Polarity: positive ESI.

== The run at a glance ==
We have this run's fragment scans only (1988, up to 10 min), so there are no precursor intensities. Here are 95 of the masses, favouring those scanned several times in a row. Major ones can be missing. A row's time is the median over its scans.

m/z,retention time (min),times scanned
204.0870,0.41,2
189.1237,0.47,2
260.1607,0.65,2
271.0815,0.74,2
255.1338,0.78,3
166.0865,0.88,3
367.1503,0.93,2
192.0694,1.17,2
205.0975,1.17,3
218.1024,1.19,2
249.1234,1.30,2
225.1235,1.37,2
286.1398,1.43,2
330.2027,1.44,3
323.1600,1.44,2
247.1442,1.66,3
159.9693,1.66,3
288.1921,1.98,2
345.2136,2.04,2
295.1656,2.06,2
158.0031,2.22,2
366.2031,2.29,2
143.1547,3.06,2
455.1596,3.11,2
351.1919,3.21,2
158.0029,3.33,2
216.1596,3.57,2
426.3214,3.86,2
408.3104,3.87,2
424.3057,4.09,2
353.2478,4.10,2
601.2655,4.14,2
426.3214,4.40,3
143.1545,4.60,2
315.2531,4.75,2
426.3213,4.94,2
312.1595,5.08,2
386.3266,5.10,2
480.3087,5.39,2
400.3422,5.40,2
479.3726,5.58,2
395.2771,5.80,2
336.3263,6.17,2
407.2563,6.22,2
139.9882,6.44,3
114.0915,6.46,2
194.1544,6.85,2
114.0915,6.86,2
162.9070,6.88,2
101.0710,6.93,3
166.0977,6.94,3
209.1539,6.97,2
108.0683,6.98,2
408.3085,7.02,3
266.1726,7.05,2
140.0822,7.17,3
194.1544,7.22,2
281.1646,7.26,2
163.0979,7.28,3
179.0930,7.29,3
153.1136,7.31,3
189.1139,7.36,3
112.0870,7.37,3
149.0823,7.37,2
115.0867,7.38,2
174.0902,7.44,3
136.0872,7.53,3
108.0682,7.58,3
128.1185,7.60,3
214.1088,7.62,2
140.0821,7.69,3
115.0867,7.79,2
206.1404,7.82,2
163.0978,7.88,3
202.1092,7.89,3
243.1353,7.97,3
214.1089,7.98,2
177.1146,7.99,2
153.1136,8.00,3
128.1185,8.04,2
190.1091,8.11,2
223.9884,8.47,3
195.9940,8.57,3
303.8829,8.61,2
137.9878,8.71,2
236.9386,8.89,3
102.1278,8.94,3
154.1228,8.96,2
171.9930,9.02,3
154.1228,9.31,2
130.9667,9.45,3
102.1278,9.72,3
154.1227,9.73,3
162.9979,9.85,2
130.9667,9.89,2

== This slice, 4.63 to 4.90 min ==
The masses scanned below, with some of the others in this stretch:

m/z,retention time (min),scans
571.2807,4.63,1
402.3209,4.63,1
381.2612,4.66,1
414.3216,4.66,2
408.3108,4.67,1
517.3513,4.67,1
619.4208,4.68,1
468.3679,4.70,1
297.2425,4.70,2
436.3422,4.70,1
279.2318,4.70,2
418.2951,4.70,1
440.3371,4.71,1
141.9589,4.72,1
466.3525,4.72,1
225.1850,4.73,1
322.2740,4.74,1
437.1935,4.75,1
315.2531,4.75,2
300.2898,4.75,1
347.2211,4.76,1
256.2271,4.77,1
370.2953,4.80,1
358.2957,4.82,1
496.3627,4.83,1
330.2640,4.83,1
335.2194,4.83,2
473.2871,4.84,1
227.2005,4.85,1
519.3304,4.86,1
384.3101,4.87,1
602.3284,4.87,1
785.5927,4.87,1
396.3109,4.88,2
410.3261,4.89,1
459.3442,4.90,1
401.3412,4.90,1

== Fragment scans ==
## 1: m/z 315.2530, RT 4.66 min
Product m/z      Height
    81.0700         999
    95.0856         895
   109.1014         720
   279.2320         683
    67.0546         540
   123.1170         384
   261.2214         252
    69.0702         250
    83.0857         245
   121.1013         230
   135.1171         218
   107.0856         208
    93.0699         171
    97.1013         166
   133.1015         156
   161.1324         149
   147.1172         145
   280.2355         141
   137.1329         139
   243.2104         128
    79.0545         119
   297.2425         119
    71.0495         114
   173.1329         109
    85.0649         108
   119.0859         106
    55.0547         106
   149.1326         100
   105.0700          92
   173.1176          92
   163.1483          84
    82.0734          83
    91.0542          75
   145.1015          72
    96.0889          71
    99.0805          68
C18H35O4+; most likely C18H34O4 as [M+H]+. No structure assigned. (p = 0.80).
Peak formulas, by exact mass: 55.0547 = C4H7+ | 67.0546 = C5H7+ | 69.0702 = C5H9+ | 71.0495 = C4H7O+ | 79.0545 = C6H7+ | 81.0700 = C6H9+ | 83.0857 = C6H11+ | 85.0649 = C5H9O+ | 91.0542 = C7H7+ | 93.0699 = C7H9+ | 95.0856 = C7H11+ | 97.1013 = C7H13+ | 99.0805 = C6H11O+ | 105.0700 = C8H9+ | 107.0856 = C8H11+ | 109.1014 = C8H13+ | 119.0859 = C9H11+ | 121.1013 = C9H13+ | 123.1170 = C9H15+ | 133.1015 = C10H13+ | 135.1171 = C10H15+ | 137.1329 = C10H17+ | 145.1015 = C11H13+ | 147.1172 = C11H15+ | 149.1326 = C11H17+ | 161.1324 = C12H17+ | 163.1483 = C12H19+ | 173.1176 = C9H17O3+ | 173.1329 = C13H17+ | 243.2104 = C18H27+ | 261.2214 = C18H29O+ | 279.2320 = C18H31O2+ | 297.2425 = C18H33O3+
Chance of each structure for C18H34O4 [M+H]+: 18-hydroxy-(9,10)-epoxy-octadecanoate, O=C(O)CCCCCCCC1OC1CCCCCCCCO, p=0.10 | something else, p=0.90

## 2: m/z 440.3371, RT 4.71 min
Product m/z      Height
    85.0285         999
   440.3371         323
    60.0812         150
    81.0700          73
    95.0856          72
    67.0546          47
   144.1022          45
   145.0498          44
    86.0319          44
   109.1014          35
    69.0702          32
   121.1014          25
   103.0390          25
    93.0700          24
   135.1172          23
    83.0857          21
[M+H]+ of CAR 18:2;O, C25H45NO5 (rule-based lipid annotation). Only the carbons, unsaturation and extra oxygens of the chain are known.
Peak formulas, by exact mass: 60.0812 = C3H10N+ | 67.0546 = C5H7+ | 81.0700 = C6H9+ | 85.0285 = C4H5O2+ | 95.0856 = C7H11+ | 144.1022 = C7H14NO2+ | 145.0498 = C6H9O4+ | 440.3371 = C25H46NO5+ (precursor)

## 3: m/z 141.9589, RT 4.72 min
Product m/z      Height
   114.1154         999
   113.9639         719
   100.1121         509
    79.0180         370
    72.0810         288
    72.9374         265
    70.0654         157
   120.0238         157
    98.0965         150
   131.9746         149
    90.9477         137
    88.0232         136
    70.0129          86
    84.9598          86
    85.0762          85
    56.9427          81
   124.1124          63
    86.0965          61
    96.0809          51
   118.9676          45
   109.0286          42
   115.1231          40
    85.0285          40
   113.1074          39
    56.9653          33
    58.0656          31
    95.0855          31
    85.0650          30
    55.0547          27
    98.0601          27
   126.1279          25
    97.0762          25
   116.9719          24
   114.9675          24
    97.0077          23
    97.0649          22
Probably not a sample metabolite as such: iron adduct ion, FeC3H4NO2+. A better scan would help confirm this. (p = 0.95)

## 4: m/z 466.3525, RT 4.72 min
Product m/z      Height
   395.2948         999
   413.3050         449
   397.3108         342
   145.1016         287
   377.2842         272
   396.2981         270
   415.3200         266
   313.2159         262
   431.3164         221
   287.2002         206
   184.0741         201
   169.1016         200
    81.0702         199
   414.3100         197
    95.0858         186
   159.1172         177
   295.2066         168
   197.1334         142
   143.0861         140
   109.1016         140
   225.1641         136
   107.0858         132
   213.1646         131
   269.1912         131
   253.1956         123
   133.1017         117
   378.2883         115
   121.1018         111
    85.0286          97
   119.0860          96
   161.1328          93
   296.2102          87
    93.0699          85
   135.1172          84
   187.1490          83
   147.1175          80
C27H48NO5+; most likely C27H44O5 as [M+NH4]+. No structure assigned. (p = 0.98). Class: Steroids and steroid derivatives.
Peak formulas, by exact mass: 81.0702 = C6H9+ | 85.0286 = C4H5O2+ | 93.0699 = C7H9+ | 95.0858 = C7H11+ | 107.0858 = C8H11+ | 109.1016 = C8H13+ | 119.0860 = C9H11+ | 121.1018 = C9H13+ | 133.1017 = C10H13+ | 135.1172 = C10H15+ | 143.0861 = C11H11+ | 145.1016 = C11H13+ | 147.1175 = C11H15+ | 159.1172 = C12H15+ | 161.1328 = C12H17+ | 169.1016 = C13H13+ | 187.1490 = C14H19+ | 197.1334 = C15H17+ | 213.1646 = C16H21+ | 225.1641 = C17H21+ | 253.1956 = C19H25+ | 377.2842 = C27H37O+ | 395.2948 = C27H39O2+ | 413.3050 = C27H41O3+ | 431.3164 = C27H43O4+
Chance of each structure for C27H44O5 [M+NH4]+: 3alpha,12alpha-Dihydroxy-7-oxo-5beta-cholestan-26-oic acid, CC(CCCC(C)C1CCC2C3C(=O)CC4CC(O)CCC4(C)C3CC(O)C12C)C(=O)O, p=0.27 | C=CCC1CC(O)CC2CC(O)C3C(CC(O)C4(C)C(C(C)CCC(=O)O)CCC34)C12C, p=0.03 | something else, p=0.70

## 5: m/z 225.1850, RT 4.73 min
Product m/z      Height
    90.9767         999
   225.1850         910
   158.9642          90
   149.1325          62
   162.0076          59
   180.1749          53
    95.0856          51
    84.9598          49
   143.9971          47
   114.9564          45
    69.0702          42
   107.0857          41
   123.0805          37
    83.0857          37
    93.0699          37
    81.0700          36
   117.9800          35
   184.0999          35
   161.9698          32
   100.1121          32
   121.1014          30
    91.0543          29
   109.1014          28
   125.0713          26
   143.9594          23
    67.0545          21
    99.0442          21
Tentative composition C14H25O2+. A better scan would help confirm this. Much of the strong signal is not assigned to this ion.

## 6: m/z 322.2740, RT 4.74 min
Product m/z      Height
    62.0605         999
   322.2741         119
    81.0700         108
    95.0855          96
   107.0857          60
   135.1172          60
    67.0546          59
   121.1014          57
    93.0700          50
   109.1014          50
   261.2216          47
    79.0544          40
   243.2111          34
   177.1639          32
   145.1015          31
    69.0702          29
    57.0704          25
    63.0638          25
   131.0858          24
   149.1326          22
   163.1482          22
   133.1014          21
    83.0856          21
A weak lead: NAE 18:3, C20H35NO2, [M+H]+. (p = 0.97).
Peak formulas, by exact mass: 62.0605 = C2H8NO+ | 67.0546 = C5H7+ | 79.0544 = C6H7+ | 81.0700 = C6H9+ | 93.0700 = C7H9+ | 95.0855 = C7H11+ | 107.0857 = C8H11+ | 109.1014 = C8H13+ | 121.1014 = C9H13+ | 135.1172 = C10H15+ | 261.2216 = C18H29O+ | 322.2741 = C20H36NO2+ (precursor)

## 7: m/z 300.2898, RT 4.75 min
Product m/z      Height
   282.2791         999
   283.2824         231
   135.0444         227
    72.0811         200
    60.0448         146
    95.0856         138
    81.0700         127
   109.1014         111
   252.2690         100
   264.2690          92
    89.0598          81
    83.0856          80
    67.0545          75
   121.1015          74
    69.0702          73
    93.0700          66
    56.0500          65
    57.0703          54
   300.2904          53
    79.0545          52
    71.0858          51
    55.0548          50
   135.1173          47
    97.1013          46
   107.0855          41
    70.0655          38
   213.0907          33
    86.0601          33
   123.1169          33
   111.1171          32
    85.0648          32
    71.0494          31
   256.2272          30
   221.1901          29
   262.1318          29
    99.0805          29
C18H38NO2+; most likely C18H37NO2 as [M+H]+. No structure assigned. (p = 0.99).
Peak formulas, by exact mass: 55.0548 = C4H7+ | 56.0500 = C3H6N+ | 57.0703 = C4H9+ | 60.0448 = C2H6NO+ | 67.0545 = C5H7+ | 69.0702 = C5H9+ | 71.0858 = C5H11+ | 72.0811 = C4H10N+ | 79.0545 = C6H7+ | 81.0700 = C6H9+ | 83.0856 = C6H11+ | 93.0700 = C7H9+ | 95.0856 = C7H11+ | 97.1013 = C7H13+ | 107.0855 = C8H11+ | 109.1014 = C8H13+ | 121.1015 = C9H13+ | 135.1173 = C10H15+ | 252.2690 = C17H34N+ | 264.2690 = C18H34N+ | 282.2791 = C18H36NO+ | 300.2904 = C18H38NO2+ (precursor)
Chance of each structure for C18H37NO2 [M+H]+: 5-hydroxy,3E-sphingosine, CCCCCCCCCCCCCC(O)C=CC(N)CO, p=0.06 | 6-dodecyl-2-(hydroxymethyl)piperidin-3-ol, CCCCCCCCCCCCC1CCC(O)C(CO)N1, p=0.04 | 1-[(2S,3R)-3-(hydroxymethyl)aziridin-2-yl]pentadecan-1-ol, CCCCCCCCCCCCCCC(O)C1NC1CO, p=0.04 | something else, p=0.86

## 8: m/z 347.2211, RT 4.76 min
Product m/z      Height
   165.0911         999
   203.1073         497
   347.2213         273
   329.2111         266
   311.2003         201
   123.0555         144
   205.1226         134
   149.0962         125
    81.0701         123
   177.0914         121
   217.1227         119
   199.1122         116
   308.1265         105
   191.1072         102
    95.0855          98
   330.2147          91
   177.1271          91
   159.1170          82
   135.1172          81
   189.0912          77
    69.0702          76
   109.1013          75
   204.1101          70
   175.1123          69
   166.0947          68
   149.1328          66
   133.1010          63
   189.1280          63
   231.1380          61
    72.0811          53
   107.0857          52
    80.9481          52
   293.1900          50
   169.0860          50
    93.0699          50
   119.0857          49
Ion formula C21H31O4+; adduct and structure open. (p = 1.00).
Peak formulas, by exact mass: 69.0702 = C5H9+ | 81.0701 = C6H9+ | 93.0699 = C7H9+ | 95.0855 = C7H11+ | 107.0857 = C8H11+ | 109.1013 = C8H13+ | 119.0857 = C9H11+ | 133.1010 = C10H13+ | 135.1172 = C10H15+ | 149.0962 = C10H13O+ | 149.1328 = C11H17+ | 159.1170 = C12H15+ | 165.0911 = C10H13O2+ | 169.0860 = C9H13O3+ | 175.1123 = C12H15O+ | 177.0914 = C11H13O2+ | 177.1271 = C12H17O+ | 189.0912 = C12H13O2+ | 189.1280 = C13H17O+ | 191.1072 = C12H15O2+ | 199.1122 = C14H15O+ | 203.1073 = C13H15O2+ | 205.1226 = C13H17O2+ | 217.1227 = C14H17O2+ | 231.1380 = C15H19O2+ | 293.1900 = C21H25O+ | 311.2003 = C21H27O2+ | 329.2111 = C21H29O3+ | 347.2213 = C21H31O4+ (precursor)

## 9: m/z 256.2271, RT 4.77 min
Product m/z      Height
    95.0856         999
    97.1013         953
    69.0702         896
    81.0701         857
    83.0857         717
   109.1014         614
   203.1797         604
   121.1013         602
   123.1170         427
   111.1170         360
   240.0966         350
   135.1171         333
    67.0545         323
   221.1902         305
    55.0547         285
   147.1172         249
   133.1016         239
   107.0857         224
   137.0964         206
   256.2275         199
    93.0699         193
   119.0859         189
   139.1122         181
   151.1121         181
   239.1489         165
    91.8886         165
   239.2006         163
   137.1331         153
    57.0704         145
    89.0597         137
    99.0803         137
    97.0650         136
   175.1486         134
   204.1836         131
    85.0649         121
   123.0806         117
Ion formula C15H30NO2+; adduct and structure open. (p = 1.00).
Peak formulas, by exact mass: 55.0547 = C4H7+ | 57.0704 = C4H9+ | 67.0545 = C5H7+ | 69.0702 = C5H9+ | 81.0701 = C6H9+ | 83.0857 = C6H11+ | 85.0649 = C5H9O+ | 93.0699 = C7H9+ | 95.0856 = C7H11+ | 97.0650 = C6H9O+ | 97.1013 = C7H13+ | 99.0803 = C6H11O+ | 107.0857 = C8H11+ | 109.1014 = C8H13+ | 111.1170 = C8H15+ | 119.0859 = C9H11+ | 121.1013 = C9H13+ | 123.0806 = C8H11O+ | 123.1170 = C9H15+ | 133.1016 = C10H13+ | 135.1171 = C10H15+ | 137.0964 = C9H13O+ | 137.1331 = C10H17+ | 139.1122 = C9H15O+ | 175.1486 = C13H19+ | 203.1797 = C15H23+ | 221.1902 = C15H25O+ | 239.2006 = C15H27O2+ | 256.2275 = C15H30NO2+ (precursor)

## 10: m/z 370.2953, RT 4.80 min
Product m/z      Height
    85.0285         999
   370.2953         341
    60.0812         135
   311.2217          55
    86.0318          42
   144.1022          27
[M+H]+ of CAR 14:1, C21H39NO4 (rule-based lipid annotation). The chain is known only by its carbons and double bonds.
Peak formulas, by exact mass: 60.0812 = C3H10N+ | 85.0285 = C4H5O2+ | 311.2217 = C18H31O4+ | 370.2953 = C21H40NO4+ (precursor)

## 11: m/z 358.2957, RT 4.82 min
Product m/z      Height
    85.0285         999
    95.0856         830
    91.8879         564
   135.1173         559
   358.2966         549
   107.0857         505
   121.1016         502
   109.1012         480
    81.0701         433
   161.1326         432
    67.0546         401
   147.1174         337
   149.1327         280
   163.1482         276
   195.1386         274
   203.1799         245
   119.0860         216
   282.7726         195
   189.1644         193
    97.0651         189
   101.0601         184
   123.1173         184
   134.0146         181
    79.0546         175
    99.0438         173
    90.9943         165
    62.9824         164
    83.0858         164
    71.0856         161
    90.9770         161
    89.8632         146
Ion formula C20H40NO4+; adduct and structure open. (p = 0.95). Class: Carboxylic acids and derivatives. A better scan would help confirm this.
Peak formulas, by exact mass: 67.0546 = C5H7+ | 71.0856 = C5H11+ | 79.0546 = C6H7+ | 81.0701 = C6H9+ | 83.0858 = C6H11+ | 85.0285 = C4H5O2+ | 95.0856 = C7H11+ | 97.0651 = C6H9O+ | 99.0438 = C5H7O2+ | 101.0601 = C5H9O2+ | 107.0857 = C8H11+ | 109.1012 = C8H13+ | 119.0860 = C9H11+ | 121.1016 = C9H13+ | 123.1173 = C9H15+ | 135.1173 = C10H15+ | 147.1174 = C11H15+ | 149.1327 = C11H17+ | 161.1326 = C12H17+ | 163.1482 = C12H19+ | 189.1644 = C14H21+ | 195.1386 = C12H19O2+ | 358.2966 = C20H40NO4+ (precursor)

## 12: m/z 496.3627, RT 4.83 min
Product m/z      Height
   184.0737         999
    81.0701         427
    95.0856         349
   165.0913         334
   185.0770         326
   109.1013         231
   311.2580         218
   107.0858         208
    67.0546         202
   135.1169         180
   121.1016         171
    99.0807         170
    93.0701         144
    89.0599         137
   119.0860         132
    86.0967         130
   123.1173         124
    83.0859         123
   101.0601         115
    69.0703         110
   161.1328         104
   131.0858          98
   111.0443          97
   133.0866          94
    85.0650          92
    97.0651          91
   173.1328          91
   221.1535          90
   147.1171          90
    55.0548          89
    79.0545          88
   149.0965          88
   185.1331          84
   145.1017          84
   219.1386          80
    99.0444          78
By mass alone: 173.1328 C13H17+, 165.0913 C10H13O2+, 161.1328 C12H17+, 149.0965 C10H13O+, 147.1171 C11H15+, 145.1017 C11H13+, 135.1169 C10H15+, 133.0866 C6H13O3+, 131.0858 C10H11+, 123.1173 C9H15+, 121.1016 C9H13+, 119.0860 C9H11+, 111.0443 C6H7O2+, 109.1013 C8H13+, 107.0858 C8H11+, 101.0601 C5H9O2+, 99.0807 C6H11O+, 99.0444 C5H7O2+, 97.0651 C6H9O+, 95.0856 C7H11+, 93.0701 C7H9+, 89.0599 C4H9O2+, 86.0967 C5H12N+, 85.0650 C5H9O+, 83.0859 C6H11+, 81.0701 C6H9+, 79.0545 C6H7+, 69.0703 C5H9+, 67.0546 C5H7+, 55.0548 C4H7+.

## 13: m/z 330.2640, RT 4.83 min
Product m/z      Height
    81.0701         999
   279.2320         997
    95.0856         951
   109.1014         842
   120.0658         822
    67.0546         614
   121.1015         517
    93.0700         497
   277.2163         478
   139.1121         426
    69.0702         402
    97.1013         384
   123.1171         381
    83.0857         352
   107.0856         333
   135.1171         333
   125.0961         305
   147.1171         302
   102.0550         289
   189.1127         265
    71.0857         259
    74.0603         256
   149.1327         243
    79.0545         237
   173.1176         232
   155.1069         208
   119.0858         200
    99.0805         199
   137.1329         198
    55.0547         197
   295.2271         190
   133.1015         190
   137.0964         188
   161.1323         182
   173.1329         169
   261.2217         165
Ion formula C18H36NO4+; adduct and structure open. (p = 1.00).
Peak formulas, by exact mass: 55.0547 = C4H7+ | 67.0546 = C5H7+ | 69.0702 = C5H9+ | 71.0857 = C5H11+ | 79.0545 = C6H7+ | 81.0701 = C6H9+ | 83.0857 = C6H11+ | 93.0700 = C7H9+ | 95.0856 = C7H11+ | 97.1013 = C7H13+ | 99.0805 = C6H11O+ | 107.0856 = C8H11+ | 109.1014 = C8H13+ | 119.0858 = C9H11+ | 121.1015 = C9H13+ | 123.1171 = C9H15+ | 125.0961 = C8H13O+ | 133.1015 = C10H13+ | 135.1171 = C10H15+ | 137.0964 = C9H13O+ | 137.1329 = C10H17+ | 139.1121 = C9H15O+ | 147.1171 = C11H15+ | 149.1327 = C11H17+ | 155.1069 = C9H15O2+ | 161.1323 = C12H17+ | 173.1176 = C9H17O3+ | 173.1329 = C13H17+ | 189.1127 = C9H17O4+ | 277.2163 = C18H29O2+ | 295.2271 = C18H31O3+

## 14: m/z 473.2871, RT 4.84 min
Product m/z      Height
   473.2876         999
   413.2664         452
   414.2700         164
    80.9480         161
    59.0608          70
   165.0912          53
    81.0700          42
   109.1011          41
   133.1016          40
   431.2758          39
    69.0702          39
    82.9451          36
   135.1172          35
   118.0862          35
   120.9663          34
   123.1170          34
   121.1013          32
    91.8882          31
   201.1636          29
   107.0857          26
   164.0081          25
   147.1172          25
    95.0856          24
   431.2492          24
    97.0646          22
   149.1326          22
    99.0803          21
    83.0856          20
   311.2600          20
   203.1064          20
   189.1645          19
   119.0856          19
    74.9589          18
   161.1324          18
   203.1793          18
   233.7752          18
Tentative composition C26H42NaO6+. (p = 0.78).
Peak formulas, by exact mass: 69.0702 = C5H9+ | 81.0700 = C6H9+ | 83.0856 = C6H11+ | 95.0856 = C7H11+ | 97.0646 = C6H9O+ | 99.0803 = C6H11O+ | 107.0857 = C8H11+ | 109.1011 = C8H13+ | 119.0856 = C9H11+ | 121.1013 = C9H13+ | 123.1170 = C9H15+ | 133.1016 = C10H13+ | 135.1172 = C10H15+ | 147.1172 = C11H15+ | 149.1326 = C11H17+ | 161.1324 = C12H17+ | 165.0912 = C10H13O2+ | 189.1645 = C14H21+ | 201.1636 = C15H21+ | 203.1064 = C13H15O2+ | 203.1793 = C15H23+ | 413.2664 = C24H38NaO4+ | 473.2876 = C26H42NaO6+ (precursor)

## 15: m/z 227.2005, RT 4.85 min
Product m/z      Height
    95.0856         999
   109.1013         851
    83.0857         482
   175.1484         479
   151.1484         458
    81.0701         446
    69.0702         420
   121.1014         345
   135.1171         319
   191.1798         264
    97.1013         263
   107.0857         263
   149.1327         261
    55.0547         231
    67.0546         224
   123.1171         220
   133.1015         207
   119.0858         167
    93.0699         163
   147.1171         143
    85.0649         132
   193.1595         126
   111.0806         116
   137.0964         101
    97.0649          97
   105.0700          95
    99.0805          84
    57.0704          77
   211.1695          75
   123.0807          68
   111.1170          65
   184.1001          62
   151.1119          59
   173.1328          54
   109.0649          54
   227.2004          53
C14H27O2+; most likely C14H26O2 as [M+H]+. No structure assigned. (p = 0.97).
Peak formulas, by exact mass: 55.0547 = C4H7+ | 57.0704 = C4H9+ | 67.0546 = C5H7+ | 69.0702 = C5H9+ | 81.0701 = C6H9+ | 83.0857 = C6H11+ | 85.0649 = C5H9O+ | 93.0699 = C7H9+ | 95.0856 = C7H11+ | 97.0649 = C6H9O+ | 97.1013 = C7H13+ | 99.0805 = C6H11O+ | 105.0700 = C8H9+ | 107.0857 = C8H11+ | 109.0649 = C7H9O+ | 109.1013 = C8H13+ | 111.0806 = C7H11O+ | 111.1170 = C8H15+ | 119.0858 = C9H11+ | 121.1014 = C9H13+ | 123.0807 = C8H11O+ | 123.1171 = C9H15+ | 147.1171 = C11H15+ | 149.1327 = C11H17+ | 151.1484 = C11H19+ | 175.1484 = C13H19+ | 191.1798 = C14H23+ | 193.1595 = C13H21O+ | 211.1695 = C13H23O2+ | 227.2004 = C14H27O2+ (precursor)

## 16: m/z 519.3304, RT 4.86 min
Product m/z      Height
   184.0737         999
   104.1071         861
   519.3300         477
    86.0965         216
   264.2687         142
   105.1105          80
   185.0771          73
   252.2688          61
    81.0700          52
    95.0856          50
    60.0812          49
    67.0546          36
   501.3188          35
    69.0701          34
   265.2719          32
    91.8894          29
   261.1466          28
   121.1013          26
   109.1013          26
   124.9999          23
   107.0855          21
By mass alone: 104.1071 C5H14NO+, 86.0965 C5H12N+, 81.0700 C6H9+. Possible markers: 104.1071 (choline). Tentative formulas, best first: C29H44N4NaO3+, score 0.08.

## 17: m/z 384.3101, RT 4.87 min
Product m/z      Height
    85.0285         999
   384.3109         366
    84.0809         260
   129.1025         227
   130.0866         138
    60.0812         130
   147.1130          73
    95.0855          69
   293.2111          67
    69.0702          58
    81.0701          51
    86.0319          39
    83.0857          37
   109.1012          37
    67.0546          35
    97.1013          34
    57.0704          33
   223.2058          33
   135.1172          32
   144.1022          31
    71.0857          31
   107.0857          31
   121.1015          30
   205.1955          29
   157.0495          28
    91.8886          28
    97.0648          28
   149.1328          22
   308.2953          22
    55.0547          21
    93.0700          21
Level 3: CAR 15:1 | C22H41NO4 | [M+H]+. The chain is known only by its carbons and double bonds.
Peak formulas, by exact mass: 60.0812 = C3H10N+ | 69.0702 = C5H9+ | 81.0701 = C6H9+ | 84.0809 = C5H10N+ | 85.0285 = C4H5O2+ | 95.0855 = C7H11+ | 130.0866 = C6H12NO2+ | 384.3109 = C22H42NO4+ (precursor)

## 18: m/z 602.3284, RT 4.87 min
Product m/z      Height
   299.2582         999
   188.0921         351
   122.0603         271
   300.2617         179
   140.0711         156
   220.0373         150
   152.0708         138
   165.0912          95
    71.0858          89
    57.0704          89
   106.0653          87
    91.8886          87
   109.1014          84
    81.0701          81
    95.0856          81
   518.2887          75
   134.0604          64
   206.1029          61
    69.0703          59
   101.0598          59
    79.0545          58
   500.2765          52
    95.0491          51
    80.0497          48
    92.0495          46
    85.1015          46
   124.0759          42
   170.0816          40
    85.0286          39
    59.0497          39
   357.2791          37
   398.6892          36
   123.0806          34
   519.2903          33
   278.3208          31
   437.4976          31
By mass alone: 165.0912 C10H13O2+, 152.0708 C8H10NO2+, 140.0711 C7H10NO2+, 122.0603 C7H8NO+, 109.1014 C8H13+, 106.0653 C7H8N+, 101.0598 C5H9O2+, 95.0856 C7H11+, 95.0491 C6H7O+, 81.0701 C6H9+, 79.0545 C6H7+, 71.0858 C5H11+, 69.0703 C5H9+, 57.0704 C4H9+. Tentative formulas, best first: C28H48N3O11+, score 0.36.

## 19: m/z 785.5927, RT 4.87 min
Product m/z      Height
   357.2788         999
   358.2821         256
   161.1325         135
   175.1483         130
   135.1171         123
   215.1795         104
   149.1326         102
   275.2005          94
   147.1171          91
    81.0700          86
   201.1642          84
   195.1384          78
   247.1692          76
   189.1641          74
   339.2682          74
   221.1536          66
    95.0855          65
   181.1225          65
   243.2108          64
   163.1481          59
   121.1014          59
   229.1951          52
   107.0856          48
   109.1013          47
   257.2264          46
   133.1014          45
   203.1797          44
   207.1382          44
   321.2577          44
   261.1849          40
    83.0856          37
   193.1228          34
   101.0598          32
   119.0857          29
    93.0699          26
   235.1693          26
Ion formula C48H81O8+; adduct and structure open. (p = 1.00). Class: Steroids and steroid derivatives.
Peak formulas, by exact mass: 81.0700 = C6H9+ | 95.0855 = C7H11+ | 107.0856 = C8H11+ | 109.1013 = C8H13+ | 121.1014 = C9H13+ | 133.1014 = C10H13+ | 135.1171 = C10H15+ | 147.1171 = C11H15+ | 149.1326 = C11H17+ | 161.1325 = C12H17+ | 163.1481 = C12H19+ | 175.1483 = C13H19+ | 181.1225 = C11H17O2+ | 189.1641 = C14H21+ | 195.1384 = C12H19O2+ | 201.1642 = C15H21+ | 203.1797 = C15H23+ | 207.1382 = C13H19O2+ | 215.1795 = C16H23+ | 221.1536 = C14H21O2+ | 229.1951 = C17H25+ | 243.2108 = C18H27+ | 247.1692 = C16H23O2+ | 257.2264 = C19H29+ | 261.1849 = C17H25O2+ | 275.2005 = C18H27O2+ | 321.2577 = C24H33+ | 339.2682 = C24H35O+ | 357.2788 = C24H37O2+

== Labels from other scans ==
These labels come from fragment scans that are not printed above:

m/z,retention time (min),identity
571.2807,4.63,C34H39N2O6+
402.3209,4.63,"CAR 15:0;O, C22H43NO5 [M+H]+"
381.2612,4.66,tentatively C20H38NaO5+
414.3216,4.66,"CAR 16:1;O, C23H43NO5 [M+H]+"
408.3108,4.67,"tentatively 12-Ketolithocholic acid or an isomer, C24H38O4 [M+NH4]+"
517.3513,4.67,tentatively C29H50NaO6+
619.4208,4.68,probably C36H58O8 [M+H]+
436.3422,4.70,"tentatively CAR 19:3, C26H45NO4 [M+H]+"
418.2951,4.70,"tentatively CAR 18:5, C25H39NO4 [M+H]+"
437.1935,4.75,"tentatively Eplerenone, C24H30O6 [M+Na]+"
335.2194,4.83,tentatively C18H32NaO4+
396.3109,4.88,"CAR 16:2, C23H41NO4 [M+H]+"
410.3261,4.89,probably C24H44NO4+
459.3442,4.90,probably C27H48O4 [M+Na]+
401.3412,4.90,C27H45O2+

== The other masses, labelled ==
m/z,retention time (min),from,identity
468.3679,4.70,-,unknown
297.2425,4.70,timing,probably [M+H-H2O]+ of the molecule that gives 315.2531 (C18H34O4)
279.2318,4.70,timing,probably [M+H-2H2O]+ of the molecule that gives 315.2531 (C18H34O4)
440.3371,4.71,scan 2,"CAR 18:2;O, C25H45NO5 [M+H]+"
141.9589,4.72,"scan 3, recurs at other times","probably an iron adduct ion (perhaps background, or a peak's tail)"
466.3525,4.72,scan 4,probably C27H44O5 [M+NH4]+
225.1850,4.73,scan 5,tentatively C14H25O2+ (the spectrum may be mixed)
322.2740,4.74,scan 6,"tentatively NAE 18:3, C20H35NO2 [M+H]+"
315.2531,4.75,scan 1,probably C18H34O4 [M+H]+
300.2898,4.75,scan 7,probably C18H37NO2 [M+H]+
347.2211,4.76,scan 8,C21H31O4+
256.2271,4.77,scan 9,C15H30NO2+
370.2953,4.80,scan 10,"CAR 14:1, C21H39NO4 [M+H]+"
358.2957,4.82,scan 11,probably C20H40NO4+
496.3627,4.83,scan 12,unknown
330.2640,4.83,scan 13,C18H36NO4+
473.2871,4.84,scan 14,tentatively C26H42NaO6+
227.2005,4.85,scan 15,probably C14H26O2 [M+H]+
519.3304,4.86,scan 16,unknown
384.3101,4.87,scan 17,"CAR 15:1, C22H41NO4 [M+H]+"
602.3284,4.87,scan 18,unknown
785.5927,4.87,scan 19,C48H81O8+

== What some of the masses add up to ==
- At 4.75 min, 3 masses probably come from one molecule, C18H34O4: 315.2531 [M+H]+, 297.2425 [M+H-H2O]+ and 279.2318 [M+H-2H2O]+.